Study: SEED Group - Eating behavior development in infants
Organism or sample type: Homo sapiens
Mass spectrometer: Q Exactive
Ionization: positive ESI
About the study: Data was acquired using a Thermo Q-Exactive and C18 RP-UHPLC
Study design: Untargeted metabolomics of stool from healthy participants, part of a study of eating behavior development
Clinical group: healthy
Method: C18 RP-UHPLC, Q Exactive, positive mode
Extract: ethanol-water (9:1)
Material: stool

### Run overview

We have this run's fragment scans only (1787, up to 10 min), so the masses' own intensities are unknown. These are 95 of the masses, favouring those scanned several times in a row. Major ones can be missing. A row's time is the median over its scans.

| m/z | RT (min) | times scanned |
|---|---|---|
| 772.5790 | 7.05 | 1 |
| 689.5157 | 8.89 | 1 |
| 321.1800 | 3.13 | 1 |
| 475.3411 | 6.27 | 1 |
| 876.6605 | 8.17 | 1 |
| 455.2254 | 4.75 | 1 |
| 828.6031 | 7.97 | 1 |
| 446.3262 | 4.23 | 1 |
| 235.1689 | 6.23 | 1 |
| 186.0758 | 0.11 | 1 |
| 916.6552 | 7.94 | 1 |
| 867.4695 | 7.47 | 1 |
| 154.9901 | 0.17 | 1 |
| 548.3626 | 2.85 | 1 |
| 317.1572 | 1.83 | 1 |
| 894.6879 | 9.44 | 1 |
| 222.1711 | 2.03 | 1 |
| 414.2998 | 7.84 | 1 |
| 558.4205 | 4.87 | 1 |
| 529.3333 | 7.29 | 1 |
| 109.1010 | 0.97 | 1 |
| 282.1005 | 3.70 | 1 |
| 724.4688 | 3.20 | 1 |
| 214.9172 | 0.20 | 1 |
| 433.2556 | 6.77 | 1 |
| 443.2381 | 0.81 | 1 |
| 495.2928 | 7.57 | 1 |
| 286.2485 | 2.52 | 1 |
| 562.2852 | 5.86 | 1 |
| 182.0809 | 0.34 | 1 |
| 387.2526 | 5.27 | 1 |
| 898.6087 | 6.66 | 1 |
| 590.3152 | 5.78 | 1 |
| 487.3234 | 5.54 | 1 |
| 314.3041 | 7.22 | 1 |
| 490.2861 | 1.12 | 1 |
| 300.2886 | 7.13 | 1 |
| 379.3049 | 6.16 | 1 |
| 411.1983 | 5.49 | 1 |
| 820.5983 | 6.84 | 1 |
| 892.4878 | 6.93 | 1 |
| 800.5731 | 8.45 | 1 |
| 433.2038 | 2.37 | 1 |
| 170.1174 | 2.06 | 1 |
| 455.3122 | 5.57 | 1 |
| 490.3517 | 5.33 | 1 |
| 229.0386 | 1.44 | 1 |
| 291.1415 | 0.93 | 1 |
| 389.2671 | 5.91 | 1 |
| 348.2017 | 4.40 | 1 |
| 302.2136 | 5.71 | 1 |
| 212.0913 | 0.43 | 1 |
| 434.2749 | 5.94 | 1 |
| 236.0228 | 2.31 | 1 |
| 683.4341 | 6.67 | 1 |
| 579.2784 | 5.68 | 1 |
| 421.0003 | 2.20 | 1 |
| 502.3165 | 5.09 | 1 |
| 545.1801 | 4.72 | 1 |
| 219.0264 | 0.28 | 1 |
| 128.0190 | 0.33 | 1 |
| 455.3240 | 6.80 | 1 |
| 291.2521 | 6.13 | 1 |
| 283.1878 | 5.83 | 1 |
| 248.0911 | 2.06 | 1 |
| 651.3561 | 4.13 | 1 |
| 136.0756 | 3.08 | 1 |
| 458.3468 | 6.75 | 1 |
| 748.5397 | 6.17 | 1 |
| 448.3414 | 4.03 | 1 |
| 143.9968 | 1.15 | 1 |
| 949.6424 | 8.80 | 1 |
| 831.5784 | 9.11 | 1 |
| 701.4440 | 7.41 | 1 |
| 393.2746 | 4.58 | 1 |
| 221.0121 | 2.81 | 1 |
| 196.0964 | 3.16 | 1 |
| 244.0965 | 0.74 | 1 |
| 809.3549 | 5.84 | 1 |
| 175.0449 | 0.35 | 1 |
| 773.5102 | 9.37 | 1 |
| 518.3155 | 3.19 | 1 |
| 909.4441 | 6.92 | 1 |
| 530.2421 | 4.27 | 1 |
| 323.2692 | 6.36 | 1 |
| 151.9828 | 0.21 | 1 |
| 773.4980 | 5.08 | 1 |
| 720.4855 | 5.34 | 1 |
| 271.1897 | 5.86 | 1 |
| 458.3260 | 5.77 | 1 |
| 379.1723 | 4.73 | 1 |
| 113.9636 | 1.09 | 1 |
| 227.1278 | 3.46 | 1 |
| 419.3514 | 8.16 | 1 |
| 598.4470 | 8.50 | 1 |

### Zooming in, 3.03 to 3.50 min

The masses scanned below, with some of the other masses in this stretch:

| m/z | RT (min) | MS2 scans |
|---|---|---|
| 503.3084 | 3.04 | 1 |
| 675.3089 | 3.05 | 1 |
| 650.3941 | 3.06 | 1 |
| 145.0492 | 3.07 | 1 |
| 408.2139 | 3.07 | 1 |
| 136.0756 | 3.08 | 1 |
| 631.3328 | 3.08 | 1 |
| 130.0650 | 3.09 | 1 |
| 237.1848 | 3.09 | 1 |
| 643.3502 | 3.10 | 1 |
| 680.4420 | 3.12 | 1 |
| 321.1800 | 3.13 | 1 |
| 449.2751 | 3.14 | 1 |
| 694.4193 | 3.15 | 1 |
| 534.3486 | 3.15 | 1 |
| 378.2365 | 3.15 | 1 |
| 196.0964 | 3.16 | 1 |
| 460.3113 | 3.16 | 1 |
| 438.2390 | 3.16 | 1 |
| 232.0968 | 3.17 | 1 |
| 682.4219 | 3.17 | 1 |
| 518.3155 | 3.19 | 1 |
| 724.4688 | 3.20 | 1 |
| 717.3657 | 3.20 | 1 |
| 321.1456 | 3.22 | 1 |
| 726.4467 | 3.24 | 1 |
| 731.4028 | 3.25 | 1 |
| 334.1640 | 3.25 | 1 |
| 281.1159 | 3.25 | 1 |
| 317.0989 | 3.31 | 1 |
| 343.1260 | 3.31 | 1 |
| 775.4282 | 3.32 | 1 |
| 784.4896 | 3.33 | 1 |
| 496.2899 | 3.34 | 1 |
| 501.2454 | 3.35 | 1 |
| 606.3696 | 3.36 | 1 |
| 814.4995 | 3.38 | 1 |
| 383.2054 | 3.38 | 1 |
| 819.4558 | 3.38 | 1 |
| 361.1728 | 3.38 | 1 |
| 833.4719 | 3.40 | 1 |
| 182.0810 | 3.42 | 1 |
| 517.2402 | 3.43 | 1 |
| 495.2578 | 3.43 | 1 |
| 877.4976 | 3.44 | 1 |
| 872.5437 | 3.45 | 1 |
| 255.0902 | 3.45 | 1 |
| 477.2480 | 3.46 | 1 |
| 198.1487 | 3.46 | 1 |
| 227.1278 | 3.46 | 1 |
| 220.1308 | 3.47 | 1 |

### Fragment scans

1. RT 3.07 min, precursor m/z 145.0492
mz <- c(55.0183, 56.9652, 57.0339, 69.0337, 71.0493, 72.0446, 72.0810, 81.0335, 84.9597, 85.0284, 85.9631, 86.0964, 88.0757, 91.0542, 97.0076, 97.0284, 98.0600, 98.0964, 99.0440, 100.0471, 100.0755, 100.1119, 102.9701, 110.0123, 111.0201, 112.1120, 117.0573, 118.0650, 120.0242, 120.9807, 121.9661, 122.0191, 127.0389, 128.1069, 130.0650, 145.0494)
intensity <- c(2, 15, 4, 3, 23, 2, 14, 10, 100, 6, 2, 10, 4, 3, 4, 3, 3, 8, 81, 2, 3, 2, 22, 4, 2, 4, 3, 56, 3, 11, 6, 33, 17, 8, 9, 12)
Ion formula probably C6H9O4+. Much of the strong signal is not assigned to this ion.

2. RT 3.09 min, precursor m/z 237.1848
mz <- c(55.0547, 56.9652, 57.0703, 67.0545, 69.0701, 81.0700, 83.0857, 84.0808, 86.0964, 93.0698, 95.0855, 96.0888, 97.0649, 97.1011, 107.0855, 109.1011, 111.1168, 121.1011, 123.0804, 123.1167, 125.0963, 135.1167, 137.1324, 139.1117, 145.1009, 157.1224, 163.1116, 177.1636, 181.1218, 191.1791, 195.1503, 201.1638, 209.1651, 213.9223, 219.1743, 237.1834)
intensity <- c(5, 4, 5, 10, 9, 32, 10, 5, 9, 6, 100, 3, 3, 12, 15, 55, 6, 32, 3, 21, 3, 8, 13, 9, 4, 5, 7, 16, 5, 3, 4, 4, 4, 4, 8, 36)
C15H25O2+; most likely C15H24O2 as [M+H]+. No structure assigned. (p = 0.87).
Peak formulas, by exact mass: m/z 237.1834 C15H25O2+ precursor; m/z 219.1743 C15H23O+ loss of H2O; m/z 201.1638 C15H21+ loss of 2 H2O; m/z 181.1218 C11H17O2+ loss of C4H8; m/z 177.1636 C13H21+ loss of C2H4O2; m/z 163.1116 C11H15O+ loss of C4H10O; m/z 157.1224 C9H17O2+ loss of C6H8; m/z 139.1117 C9H15O+ loss of C6H10O; m/z 137.1324 C10H17+ loss of C5H8O2; m/z 135.1167 C10H15+ loss of C5H10O2; m/z 123.1167 C9H15+ loss of C6H10O2; m/z 121.1011 C9H13+ loss of C6H12O2; m/z 111.1168 C8H15+ loss of C7H10O2; m/z 109.1011 C8H13+ loss of C7H12O2; m/z 107.0855 C8H11+ loss of C7H14O2; m/z 97.1011 C7H13+ loss of C8H12O2; m/z 95.0855 C7H11+ loss of C8H14O2; m/z 93.0698 C7H9+ loss of C8H16O2; m/z 83.0857 C6H11+ loss of C9H14O2; m/z 81.0700 C6H9+ loss of C9H16O2; m/z 69.0701 C5H9+ loss of C10H16O2; m/z 67.0545 C5H7+ loss of C10H18O2; m/z 57.0703 C4H9+ loss of C11H16O2; m/z 55.0547 C4H7+ loss of C11H18O2

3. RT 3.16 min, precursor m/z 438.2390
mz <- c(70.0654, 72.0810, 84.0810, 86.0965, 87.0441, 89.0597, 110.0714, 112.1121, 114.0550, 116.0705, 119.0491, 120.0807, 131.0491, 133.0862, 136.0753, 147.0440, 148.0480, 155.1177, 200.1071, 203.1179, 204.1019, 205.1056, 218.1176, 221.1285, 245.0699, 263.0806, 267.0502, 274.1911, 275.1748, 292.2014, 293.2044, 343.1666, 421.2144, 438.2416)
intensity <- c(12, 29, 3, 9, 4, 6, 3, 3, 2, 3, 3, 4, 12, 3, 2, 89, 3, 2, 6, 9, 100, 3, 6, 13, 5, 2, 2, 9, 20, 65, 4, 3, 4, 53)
Tentative: Dicoumaroyl Spermidine (C25H31N3O4, [M+H]+), O=C(C=Cc1ccc(O)cc1)NCCCCNCCCNC(=O)C=Cc1ccc(O)cc1, or a close isomer. (Benzenoids > Benzene and substituted derivatives).
Peak formulas, by exact mass: m/z 438.2416 C25H32N3O4+ precursor; m/z 292.2014 C16H26N3O2+ loss of C9H6O2; m/z 275.1748 C16H23N2O2+ loss of C9H9NO2; m/z 274.1911 C16H24N3O+ loss of C9H8O3; m/z 221.1285 C12H17N2O2+; m/z 204.1019 C12H14NO2+; m/z 203.1179 C12H15N2O+; m/z 147.0440 C9H7O2+; m/z 119.0491 C8H7O+; m/z 72.0810 C4H10N+

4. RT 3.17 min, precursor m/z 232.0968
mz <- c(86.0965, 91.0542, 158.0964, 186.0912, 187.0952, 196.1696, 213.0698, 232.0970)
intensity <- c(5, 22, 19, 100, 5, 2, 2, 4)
C13H14NO3+; most likely C13H13NO3 as [M+H]+. No structure assigned. (p = 0.88).
Peak formulas, by exact mass: m/z 232.0970 C13H14NO3+ precursor; m/z 186.0912 C12H12NO+ loss of CH2O2; m/z 158.0964 C11H12N+ loss of C2H2O3; m/z 91.0542 C7H7+ loss of C6H7NO3

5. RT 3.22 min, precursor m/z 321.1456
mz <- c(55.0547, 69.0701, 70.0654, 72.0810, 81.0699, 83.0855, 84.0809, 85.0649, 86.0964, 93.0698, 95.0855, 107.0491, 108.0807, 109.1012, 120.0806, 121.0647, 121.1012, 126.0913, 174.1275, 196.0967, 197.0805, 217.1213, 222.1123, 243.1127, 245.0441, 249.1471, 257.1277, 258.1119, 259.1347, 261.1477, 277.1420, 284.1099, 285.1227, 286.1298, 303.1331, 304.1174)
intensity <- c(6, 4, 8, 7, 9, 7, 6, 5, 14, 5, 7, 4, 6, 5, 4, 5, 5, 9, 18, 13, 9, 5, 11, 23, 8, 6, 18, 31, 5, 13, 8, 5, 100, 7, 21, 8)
Ion formula probably C16H21N2O5+. This scan alone may not settle the call. (p = 0.61).
Peak formulas, by exact mass: m/z 304.1174 C16H18NO5+ loss of NH3; m/z 303.1331 C16H19N2O4+ loss of H2O; m/z 285.1227 C16H17N2O3+ loss of 2 H2O; m/z 258.1119 C15H16NO3+ loss of CH5NO2; m/z 257.1277 C15H17N2O2+ loss of CH2O2 + H2O; m/z 249.1471 C15H21O3+ loss of CN2O2; m/z 243.1127 C14H15N2O2+ loss of C2H6O3; m/z 222.1123 C12H16NO3+ loss of C4H5NO2; m/z 217.1213 C14H17O2+ loss of C2H4N2O3; m/z 197.0805 C10H13O4+ loss of C6H8N2O; m/z 196.0967 C10H14NO3+ loss of C6H7NO2; m/z 174.1275 C12H16N+ loss of C4H5NO5; m/z 126.0913 C7H12NO+ loss of C9H9NO4; m/z 121.1012 C9H13+; m/z 121.0647 C8H9O+; m/z 120.0806 C8H10N+; m/z 109.1012 C8H13+; m/z 108.0807 C7H10N+; m/z 107.0491 C7H7O+; m/z 95.0855 C7H11+; m/z 93.0698 C7H9+; m/z 86.0964 C5H12N+; m/z 85.0649 C5H9O+; m/z 84.0809 C5H10N+; m/z 83.0855 C6H11+; m/z 81.0699 C6H9+; m/z 72.0810 C4H10N+; m/z 70.0654 C4H8N+; m/z 69.0701 C5H9+; m/z 55.0547 C4H7+

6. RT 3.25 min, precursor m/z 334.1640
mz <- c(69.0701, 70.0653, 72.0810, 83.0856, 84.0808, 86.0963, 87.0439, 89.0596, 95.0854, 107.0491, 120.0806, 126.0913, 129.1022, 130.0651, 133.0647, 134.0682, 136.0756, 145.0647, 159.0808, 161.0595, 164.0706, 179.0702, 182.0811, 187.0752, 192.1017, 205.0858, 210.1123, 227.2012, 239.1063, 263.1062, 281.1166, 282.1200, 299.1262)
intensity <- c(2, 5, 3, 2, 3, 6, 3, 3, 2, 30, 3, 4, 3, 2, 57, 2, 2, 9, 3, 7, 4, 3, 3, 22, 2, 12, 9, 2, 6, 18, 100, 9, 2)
C18H24NO5+; most likely C18H20O5 as [M+NH4]+. No structure assigned. (p = 0.96).
Peak formulas, by exact mass: m/z 281.1166 C18H17O3+ loss of 2 H2O + NH3; m/z 263.1062 C18H15O2+; m/z 239.1063 C16H15O2+; m/z 210.1123 C11H16NO3+ loss of C7H8O2; m/z 205.0858 C12H13O3+ loss of C6H11NO2; m/z 187.0752 C12H11O2+ loss of C6H13NO3; m/z 164.0706 C9H10NO2+ loss of C9H14O3; m/z 161.0595 C10H9O2+ loss of C8H15NO3; m/z 145.0647 C10H9O+ loss of C8H15NO4; m/z 133.0647 C9H9O+; m/z 107.0491 C7H7O+

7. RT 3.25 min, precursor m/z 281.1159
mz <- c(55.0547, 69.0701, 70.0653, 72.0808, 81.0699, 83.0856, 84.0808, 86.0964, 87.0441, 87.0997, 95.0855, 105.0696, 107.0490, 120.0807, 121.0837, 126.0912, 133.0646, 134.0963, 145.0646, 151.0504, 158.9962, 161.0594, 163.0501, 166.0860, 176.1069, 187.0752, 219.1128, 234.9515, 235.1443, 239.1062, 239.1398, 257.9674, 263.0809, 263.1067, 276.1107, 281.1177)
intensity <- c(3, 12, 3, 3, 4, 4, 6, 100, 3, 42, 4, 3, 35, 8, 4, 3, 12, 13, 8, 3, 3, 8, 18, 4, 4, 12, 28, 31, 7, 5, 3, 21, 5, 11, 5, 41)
Losses from the precursor: H2O to 263.1067. Small ions: 134.0963 C9H12N+, 120.0807 C8H10N+, 86.0964 C5H12N+, 84.0808 C5H10N+, 69.0701 C5H9+.

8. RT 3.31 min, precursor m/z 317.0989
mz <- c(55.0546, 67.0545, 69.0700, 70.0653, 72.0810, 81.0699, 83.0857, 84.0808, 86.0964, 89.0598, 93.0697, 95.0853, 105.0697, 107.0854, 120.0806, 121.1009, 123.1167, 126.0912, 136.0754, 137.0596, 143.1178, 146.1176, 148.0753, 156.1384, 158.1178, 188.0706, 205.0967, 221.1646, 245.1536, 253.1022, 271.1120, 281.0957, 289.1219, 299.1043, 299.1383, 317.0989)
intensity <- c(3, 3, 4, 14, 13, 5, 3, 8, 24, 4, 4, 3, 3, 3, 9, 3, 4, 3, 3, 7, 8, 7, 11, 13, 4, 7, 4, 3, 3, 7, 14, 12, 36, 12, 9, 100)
Small ions: 158.1178 C8H16NO2+, 123.1167 C9H15+, 121.1009 C9H13+, 120.0806 C8H10N+, 107.0854 C8H11+, 105.0697 C8H9+, 95.0853 C7H11+, 93.0697 C7H9+, 89.0598 C4H9O2+, 86.0964 C5H12N+, 84.0808 C5H10N+, 83.0857 C6H11+, 81.0699 C6H9+, 72.0810 C4H10N+, 70.0653 C4H8N+, 69.0700 C5H9+, 67.0545 C5H7+, 55.0546 C4H7+.

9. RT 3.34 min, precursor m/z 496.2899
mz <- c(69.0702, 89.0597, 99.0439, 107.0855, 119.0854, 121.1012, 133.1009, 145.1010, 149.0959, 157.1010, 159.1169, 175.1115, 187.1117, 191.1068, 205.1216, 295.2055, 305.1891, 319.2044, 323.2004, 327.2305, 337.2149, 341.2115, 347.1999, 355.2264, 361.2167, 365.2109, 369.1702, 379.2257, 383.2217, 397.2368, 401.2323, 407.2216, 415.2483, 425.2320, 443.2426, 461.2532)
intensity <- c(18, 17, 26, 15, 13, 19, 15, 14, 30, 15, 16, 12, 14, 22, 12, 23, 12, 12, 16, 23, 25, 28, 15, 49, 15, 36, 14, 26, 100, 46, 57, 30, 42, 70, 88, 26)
C26H42NO8+; most likely C26H38O8 as [M+NH4]+. No structure assigned. (p = 0.96).
Ranked candidates for C26H38O8 [M+NH4]+: C=C1CC2C(C)(CCC(=O)O)C(C(C)(C)O)CCC2(C)C2C(=O)OC(C)(C(=O)OC)C(=O)C12C: 0.11; C=C1CC2C(C)(CCC(=O)O)C(C(C)(C)O)CCC2(C)C2(C(=O)OC)C(=O)C(C)(O)C(=O)C12C: 0.06; not listed: 0.83
Peak formulas, by exact mass: m/z 461.2532 C26H37O7+ loss of H2O + NH3; m/z 443.2426 C26H35O6+ loss of 2 H2O + NH3; m/z 425.2320 C26H33O5+; m/z 415.2483 C25H35O5+; m/z 407.2216 C26H31O4+; m/z 401.2323 C24H33O5+; m/z 397.2368 C25H33O4+; m/z 383.2217 C24H31O4+; m/z 379.2257 C25H31O3+; m/z 365.2109 C24H29O3+; m/z 361.2167 C25H29O2+; m/z 355.2264 C23H31O3+; m/z 347.1999 C24H27O2+; m/z 337.2149 C23H29O2+; m/z 327.2305 C22H31O2+ loss of C4H11NO6; m/z 319.2044 C23H27O+; m/z 205.1216 C13H17O2+; m/z 191.1068 C12H15O2+; m/z 187.1117 C13H15O+; m/z 175.1115 C12H15O+; m/z 159.1169 C12H15+; m/z 157.1010 C12H13+; m/z 149.0959 C10H13O+; m/z 145.1010 C11H13+; m/z 121.1012 C9H13+; m/z 119.0854 C9H11+; m/z 107.0855 C8H11+; m/z 99.0439 C5H7O2+; m/z 89.0597 C4H9O2+; m/z 69.0702 C5H9+

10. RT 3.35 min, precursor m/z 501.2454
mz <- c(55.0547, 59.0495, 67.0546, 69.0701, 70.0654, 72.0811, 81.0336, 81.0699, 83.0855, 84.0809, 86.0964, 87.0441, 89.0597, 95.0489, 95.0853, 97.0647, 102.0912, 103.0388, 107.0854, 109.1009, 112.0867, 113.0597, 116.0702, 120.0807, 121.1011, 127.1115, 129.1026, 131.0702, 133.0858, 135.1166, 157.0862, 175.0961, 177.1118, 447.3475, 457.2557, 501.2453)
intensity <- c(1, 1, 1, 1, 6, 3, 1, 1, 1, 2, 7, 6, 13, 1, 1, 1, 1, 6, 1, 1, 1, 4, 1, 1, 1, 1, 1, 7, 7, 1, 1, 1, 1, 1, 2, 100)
Comes out with scan 9, and the two masses fit one molecule, C26H38O8, as [M+NH4]+ there and [M+Na]+ here. Without that clue: Losses from the precursor: CO2 to 457.2557. Small ions: 129.1026 C6H13N2O+, 121.1011 C9H13+, 120.0807 C8H10N+, 116.0702 C5H10NO2+, 113.0597 C6H9O2+, 112.0867 C5H10N3+, 109.1009 C8H13+, 107.0854 C8H11+, 103.0388 C4H7O3+, 95.0853 C7H11+, 89.0597 C4H9O2+, 87.0441 C4H7O2+, 86.0964 C5H12N+, 84.0809 C5H10N+, 83.0855 C6H11+, 81.0699 C6H9+, 81.0336 C5H5O+, 72.0811 C4H10N+, 70.0654 C4H8N+, 67.0546 C5H7+. Candidate ion formulas, none certain: C23H37N2O10+, score 0.12.

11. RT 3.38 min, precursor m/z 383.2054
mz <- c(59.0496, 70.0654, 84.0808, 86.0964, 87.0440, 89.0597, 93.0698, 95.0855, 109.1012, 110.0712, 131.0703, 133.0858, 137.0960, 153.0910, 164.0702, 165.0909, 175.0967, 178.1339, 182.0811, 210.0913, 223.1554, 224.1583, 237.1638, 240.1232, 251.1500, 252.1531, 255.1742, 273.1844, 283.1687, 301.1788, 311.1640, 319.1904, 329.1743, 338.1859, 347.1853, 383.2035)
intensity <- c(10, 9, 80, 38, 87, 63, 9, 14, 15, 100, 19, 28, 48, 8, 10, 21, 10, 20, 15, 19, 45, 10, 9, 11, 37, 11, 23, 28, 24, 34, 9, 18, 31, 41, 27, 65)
Losses from the precursor: 2 H2O to 347.1853, 3 H2O to 329.1743, CH2O2 + H2O to 319.1904. Small ions: 131.0703 C6H11O3+, 109.1012 C8H13+, 95.0855 C7H11+, 93.0698 C7H9+, 89.0597 C4H9O2+, 87.0440 C4H7O2+, 86.0964 C5H12N+, 84.0808 C5H10N+, 70.0654 C4H8N+, 59.0496 C3H7O+.

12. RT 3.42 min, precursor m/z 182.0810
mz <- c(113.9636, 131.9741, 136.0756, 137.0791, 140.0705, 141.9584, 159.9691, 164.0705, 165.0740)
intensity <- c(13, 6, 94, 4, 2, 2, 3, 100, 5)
C9H12NO3+; most likely C9H11NO3 as [M+H]+. No structure assigned. (p = 0.90).
Peak formulas, by exact mass: m/z 164.0705 C9H10NO2+ loss of H2O; m/z 136.0756 C8H10NO+ loss of CH2O2

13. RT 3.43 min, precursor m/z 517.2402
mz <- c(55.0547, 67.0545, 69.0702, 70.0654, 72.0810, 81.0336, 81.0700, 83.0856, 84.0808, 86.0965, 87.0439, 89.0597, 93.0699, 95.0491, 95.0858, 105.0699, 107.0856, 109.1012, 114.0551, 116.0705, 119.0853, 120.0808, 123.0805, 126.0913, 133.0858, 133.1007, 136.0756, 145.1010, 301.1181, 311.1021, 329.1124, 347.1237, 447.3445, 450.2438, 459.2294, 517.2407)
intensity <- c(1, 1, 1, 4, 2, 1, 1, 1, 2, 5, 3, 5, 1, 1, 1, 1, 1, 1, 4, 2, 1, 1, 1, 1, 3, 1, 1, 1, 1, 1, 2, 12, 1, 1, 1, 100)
Small ions: 145.1010 C11H13+, 126.0913 C7H12NO+, 123.0805 C8H11O+, 120.0808 C8H10N+, 119.0853 C9H11+, 116.0705 C5H10NO2+, 114.0551 C5H8NO2+, 109.1012 C8H13+, 107.0856 C8H11+, 105.0699 C8H9+, 95.0858 C7H11+, 93.0699 C7H9+, 89.0597 C4H9O2+, 87.0439 C4H7O2+, 86.0965 C5H12N+, 84.0808 C5H10N+, 83.0856 C6H11+, 81.0700 C6H9+, 81.0336 C5H5O+, 72.0810 C4H10N+, 70.0654 C4H8N+, 69.0702 C5H9+, 67.0545 C5H7+, 55.0547 C4H7+.

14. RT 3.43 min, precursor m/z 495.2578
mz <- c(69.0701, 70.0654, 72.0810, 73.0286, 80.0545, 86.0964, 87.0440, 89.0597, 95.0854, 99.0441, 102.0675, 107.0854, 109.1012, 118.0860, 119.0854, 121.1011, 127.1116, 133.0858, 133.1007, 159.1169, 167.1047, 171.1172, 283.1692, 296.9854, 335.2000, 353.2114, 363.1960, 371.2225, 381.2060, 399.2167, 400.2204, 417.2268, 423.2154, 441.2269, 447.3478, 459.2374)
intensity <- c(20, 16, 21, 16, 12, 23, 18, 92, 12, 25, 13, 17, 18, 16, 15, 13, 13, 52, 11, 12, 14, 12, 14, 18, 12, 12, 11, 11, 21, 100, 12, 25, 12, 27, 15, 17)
Losses from the precursor: 2 H2O to 459.2374, 3 H2O to 441.2269. Small ions: 171.1172 C13H15+, 159.1169 C12H15+, 121.1011 C9H13+, 119.0854 C9H11+, 118.0860 C5H12NO2+, 109.1012 C8H13+, 107.0854 C8H11+, 99.0441 C5H7O2+, 95.0854 C7H11+, 89.0597 C4H9O2+, 87.0440 C4H7O2+, 86.0964 C5H12N+, 73.0286 C3H5O2+, 72.0810 C4H10N+, 70.0654 C4H8N+, 69.0701 C5H9+.

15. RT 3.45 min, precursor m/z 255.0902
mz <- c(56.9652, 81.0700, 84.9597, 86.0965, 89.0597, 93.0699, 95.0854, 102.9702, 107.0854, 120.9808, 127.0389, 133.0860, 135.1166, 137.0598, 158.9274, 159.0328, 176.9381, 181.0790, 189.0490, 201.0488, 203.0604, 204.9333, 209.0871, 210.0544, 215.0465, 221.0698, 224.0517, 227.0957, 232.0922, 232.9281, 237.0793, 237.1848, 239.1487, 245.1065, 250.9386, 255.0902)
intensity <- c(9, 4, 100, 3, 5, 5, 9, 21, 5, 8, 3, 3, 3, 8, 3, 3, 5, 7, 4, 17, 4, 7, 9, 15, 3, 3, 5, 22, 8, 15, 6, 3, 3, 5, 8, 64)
Losses from the precursor: CO to 227.0957. Small ions: 95.0854 C7H11+, 89.0597 C4H9O2+.

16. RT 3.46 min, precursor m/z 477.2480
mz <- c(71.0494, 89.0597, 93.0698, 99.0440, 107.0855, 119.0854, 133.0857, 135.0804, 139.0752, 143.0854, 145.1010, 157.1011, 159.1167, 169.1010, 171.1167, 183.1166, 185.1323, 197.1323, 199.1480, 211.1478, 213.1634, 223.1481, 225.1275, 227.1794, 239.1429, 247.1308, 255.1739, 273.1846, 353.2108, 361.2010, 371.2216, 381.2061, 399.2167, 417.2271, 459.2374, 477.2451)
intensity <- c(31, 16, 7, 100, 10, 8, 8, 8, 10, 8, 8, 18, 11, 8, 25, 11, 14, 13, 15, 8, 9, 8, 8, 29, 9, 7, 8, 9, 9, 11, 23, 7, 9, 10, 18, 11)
Composition C26H37O8+; not identified further. (p = 0.99).
Peak formulas, by exact mass: m/z 477.2451 C26H37O8+ precursor; m/z 459.2374 C26H35O7+ loss of H2O; m/z 417.2271 C24H33O6+ loss of C2H4O2; m/z 399.2167 C24H31O5+ loss of C2H6O3; m/z 381.2061 C24H29O4+; m/z 371.2216 C23H31O4+ loss of C3H6O4; m/z 361.2010 C21H29O5+ loss of C5H8O3; m/z 353.2108 C23H29O3+ loss of C3H8O5; m/z 273.1846 C18H25O2+; m/z 255.1739 C18H23O+; m/z 239.1429 C17H19O+; m/z 227.1794 C17H23+; m/z 225.1275 C16H17O+; m/z 223.1481 C17H19+; m/z 213.1634 C16H21+; m/z 211.1478 C16H19+; m/z 199.1480 C15H19+; m/z 197.1323 C15H17+; m/z 185.1323 C14H17+; m/z 183.1166 C14H15+; m/z 171.1167 C13H15+; m/z 169.1010 C13H13+; m/z 159.1167 C12H15+; m/z 157.1011 C12H13+; m/z 145.1010 C11H13+; m/z 143.0854 C11H11+; m/z 139.0752 C8H11O2+; m/z 135.0804 C9H11O+; m/z 119.0854 C9H11+; m/z 107.0855 C8H11+; m/z 99.0440 C5H7O2+; m/z 93.0698 C7H9+; m/z 89.0597 C4H9O2+; m/z 71.0494 C4H7O+

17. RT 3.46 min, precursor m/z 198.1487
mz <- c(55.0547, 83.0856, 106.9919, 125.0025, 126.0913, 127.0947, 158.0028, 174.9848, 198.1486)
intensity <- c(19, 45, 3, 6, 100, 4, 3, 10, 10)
Ion formula probably C11H20NO2+. (p = 0.66).
Peak formulas, by exact mass: m/z 198.1486 C11H20NO2+ precursor; m/z 126.0913 C7H12NO+ loss of C4H8O; m/z 83.0856 C6H11+ loss of C5H9NO2; m/z 55.0547 C4H7+ loss of C7H13NO2

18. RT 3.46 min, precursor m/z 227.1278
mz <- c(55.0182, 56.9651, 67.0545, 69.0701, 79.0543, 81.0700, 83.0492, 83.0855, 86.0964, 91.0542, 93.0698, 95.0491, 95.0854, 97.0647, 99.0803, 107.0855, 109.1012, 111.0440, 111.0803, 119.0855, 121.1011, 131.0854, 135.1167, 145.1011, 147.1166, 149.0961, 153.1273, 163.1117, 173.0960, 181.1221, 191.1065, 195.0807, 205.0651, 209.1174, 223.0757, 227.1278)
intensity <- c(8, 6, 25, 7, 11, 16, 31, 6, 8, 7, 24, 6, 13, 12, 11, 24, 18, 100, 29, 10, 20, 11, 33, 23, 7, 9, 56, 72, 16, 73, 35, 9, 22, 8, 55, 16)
Composition C12H19O4+; not identified further. (p = 1.00).
Peak formulas, by exact mass: m/z 227.1278 C12H19O4+ precursor; m/z 209.1174 C12H17O3+ loss of H2O; m/z 191.1065 C12H15O2+ loss of 2 H2O; m/z 181.1221 C11H17O2+ loss of CH2O2; m/z 173.0960 C12H13O+ loss of 3 H2O; m/z 163.1117 C11H15O+ loss of CH2O2 + H2O; m/z 153.1273 C10H17O+ loss of C2H2O3; m/z 149.0961 C10H13O+ loss of C2H6O3; m/z 147.1166 C11H15+ loss of CH4O4; m/z 145.1011 C11H13+; m/z 135.1167 C10H15+ loss of C2H4O4; m/z 131.0854 C10H11+; m/z 121.1011 C9H13+ loss of C3H6O4; m/z 119.0855 C9H11+ loss of C3H8O4; m/z 111.0803 C7H11O+ loss of C5H8O3; m/z 111.0440 C6H7O2+ loss of C6H12O2; m/z 109.1012 C8H13+ loss of C4H6O4; m/z 107.0855 C8H11+ loss of C4H8O4; m/z 99.0803 C6H11O+ loss of C6H8O3; m/z 97.0647 C6H9O+ loss of C6H10O3; m/z 95.0854 C7H11+ loss of C5H8O4; m/z 95.0491 C6H7O+ loss of C6H12O3; m/z 93.0698 C7H9+ loss of C5H10O4; m/z 91.0542 C7H7+ loss of C5H12O4; m/z 83.0855 C6H11+ loss of C6H8O4; m/z 83.0492 C5H7O+ loss of C7H12O3; m/z 81.0700 C6H9+ loss of C6H10O4; m/z 79.0543 C6H7+ loss of C6H12O4; m/z 69.0701 C5H9+ loss of C7H10O4; m/z 67.0545 C5H7+ loss of C7H12O4; m/z 55.0182 C3H3O+ loss of C9H16O3

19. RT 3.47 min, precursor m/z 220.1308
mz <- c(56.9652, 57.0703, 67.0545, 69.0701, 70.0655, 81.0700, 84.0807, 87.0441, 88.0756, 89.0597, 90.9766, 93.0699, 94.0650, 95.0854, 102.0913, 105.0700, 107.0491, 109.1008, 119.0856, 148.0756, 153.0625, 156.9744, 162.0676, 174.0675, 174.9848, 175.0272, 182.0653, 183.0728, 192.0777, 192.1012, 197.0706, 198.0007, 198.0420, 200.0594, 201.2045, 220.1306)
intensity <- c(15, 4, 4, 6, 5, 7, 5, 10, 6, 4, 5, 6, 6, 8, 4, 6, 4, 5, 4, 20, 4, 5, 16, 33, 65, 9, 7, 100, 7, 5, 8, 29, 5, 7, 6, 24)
Small ions: 95.0854 C7H11+, 94.0650 C6H8N+, 93.0699 C7H9+, 88.0756 C4H10NO+, 87.0441 C4H7O2+, 81.0700 C6H9+, 70.0655 C4H8N+, 69.0701 C5H9+.

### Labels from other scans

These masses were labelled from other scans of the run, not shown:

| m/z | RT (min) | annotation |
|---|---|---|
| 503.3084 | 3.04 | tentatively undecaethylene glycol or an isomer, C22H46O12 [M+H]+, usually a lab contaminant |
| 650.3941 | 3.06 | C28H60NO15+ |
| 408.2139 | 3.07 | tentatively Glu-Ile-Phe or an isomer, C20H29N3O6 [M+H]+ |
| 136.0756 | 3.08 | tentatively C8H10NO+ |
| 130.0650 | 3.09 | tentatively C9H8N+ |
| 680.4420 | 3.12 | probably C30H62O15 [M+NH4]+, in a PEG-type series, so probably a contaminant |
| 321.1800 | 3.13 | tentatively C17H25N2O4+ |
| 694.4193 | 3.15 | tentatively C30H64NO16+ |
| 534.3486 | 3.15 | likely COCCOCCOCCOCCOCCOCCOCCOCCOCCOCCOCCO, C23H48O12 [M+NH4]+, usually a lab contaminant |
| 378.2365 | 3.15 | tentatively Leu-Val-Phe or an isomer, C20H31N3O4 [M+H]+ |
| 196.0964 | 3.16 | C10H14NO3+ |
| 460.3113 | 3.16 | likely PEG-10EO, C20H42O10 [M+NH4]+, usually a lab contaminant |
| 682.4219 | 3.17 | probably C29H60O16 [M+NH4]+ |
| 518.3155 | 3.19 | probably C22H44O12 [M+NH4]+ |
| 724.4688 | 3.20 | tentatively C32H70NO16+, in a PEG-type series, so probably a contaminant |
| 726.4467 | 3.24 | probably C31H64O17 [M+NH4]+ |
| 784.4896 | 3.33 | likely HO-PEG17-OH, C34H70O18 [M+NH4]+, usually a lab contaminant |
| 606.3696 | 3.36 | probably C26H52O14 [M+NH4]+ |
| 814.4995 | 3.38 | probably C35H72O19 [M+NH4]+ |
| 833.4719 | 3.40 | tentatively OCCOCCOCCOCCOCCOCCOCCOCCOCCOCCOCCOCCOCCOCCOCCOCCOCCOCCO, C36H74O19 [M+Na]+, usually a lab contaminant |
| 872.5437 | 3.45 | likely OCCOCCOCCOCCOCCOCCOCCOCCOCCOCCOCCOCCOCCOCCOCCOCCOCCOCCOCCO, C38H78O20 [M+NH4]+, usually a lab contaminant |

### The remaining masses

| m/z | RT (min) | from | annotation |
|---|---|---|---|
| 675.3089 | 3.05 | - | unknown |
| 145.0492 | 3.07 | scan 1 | tentatively C6H9O4+ (the spectrum may be mixed) |
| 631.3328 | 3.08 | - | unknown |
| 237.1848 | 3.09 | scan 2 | probably C15H24O2 [M+H]+ |
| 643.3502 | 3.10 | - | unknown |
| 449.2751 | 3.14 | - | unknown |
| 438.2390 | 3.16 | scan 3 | tentatively Dicoumaroyl Spermidine or an isomer, C25H31N3O4 [M+H]+ |
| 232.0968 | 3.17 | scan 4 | probably C13H13NO3 [M+H]+ |
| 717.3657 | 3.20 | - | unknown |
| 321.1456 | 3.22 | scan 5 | tentatively C16H21N2O5+ |
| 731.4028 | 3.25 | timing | probably [M+Na]+ of the molecule that gives 726.4467 (C31H64O17) |
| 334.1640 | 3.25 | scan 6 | probably C18H20O5 [M+NH4]+ |
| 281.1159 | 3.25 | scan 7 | unknown |
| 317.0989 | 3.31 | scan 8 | unknown |
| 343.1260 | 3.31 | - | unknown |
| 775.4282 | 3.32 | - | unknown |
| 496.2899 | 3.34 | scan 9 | probably C26H38O8 [M+NH4]+ |
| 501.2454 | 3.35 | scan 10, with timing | probably [M+Na]+ of the molecule that gives 496.2899 (C26H38O8) |
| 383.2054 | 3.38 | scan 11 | unknown |
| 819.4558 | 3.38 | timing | probably [M+Na]+ of the molecule that gives 814.4995 (C35H72O19) |
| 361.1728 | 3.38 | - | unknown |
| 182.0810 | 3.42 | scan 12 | probably C9H11NO3 [M+H]+ |
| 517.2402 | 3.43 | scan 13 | unknown |
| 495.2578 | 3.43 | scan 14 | unknown |
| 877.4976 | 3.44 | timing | probably [M+Na]+ of the molecule that gives 872.5437 (C38H78O20), usually a lab contaminant |
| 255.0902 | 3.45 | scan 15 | unknown |
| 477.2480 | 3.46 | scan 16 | C26H37O8+ |
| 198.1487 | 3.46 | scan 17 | tentatively C11H20NO2+ |
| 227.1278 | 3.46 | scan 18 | C12H19O4+ |
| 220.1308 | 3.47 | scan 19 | unknown |

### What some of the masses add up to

- At 3.24 min, 2 masses probably come from one molecule, C31H64O17: 726.4467 [M+NH4]+ and 731.4028 [M+Na]+.
- At 3.34 min, 2 masses probably come from one molecule, C26H38O8: 496.2899 [M+NH4]+ and 501.2454 [M+Na]+.
- At 3.38 min, 2 masses probably come from one molecule, C35H72O19: 814.4995 [M+NH4]+ and 819.4558 [M+Na]+.
- At 3.45 min, 2 masses probably come from one molecule, likely OCCOCCOCCOCCOCCOCCOCCOCCOCCOCCOCCOCCOCCOCCOCCOCCOCCOCCOCCO (C38H78O20), usually a lab contaminant: 872.5437 [M+NH4]+ and 877.4976 [M+Na]+.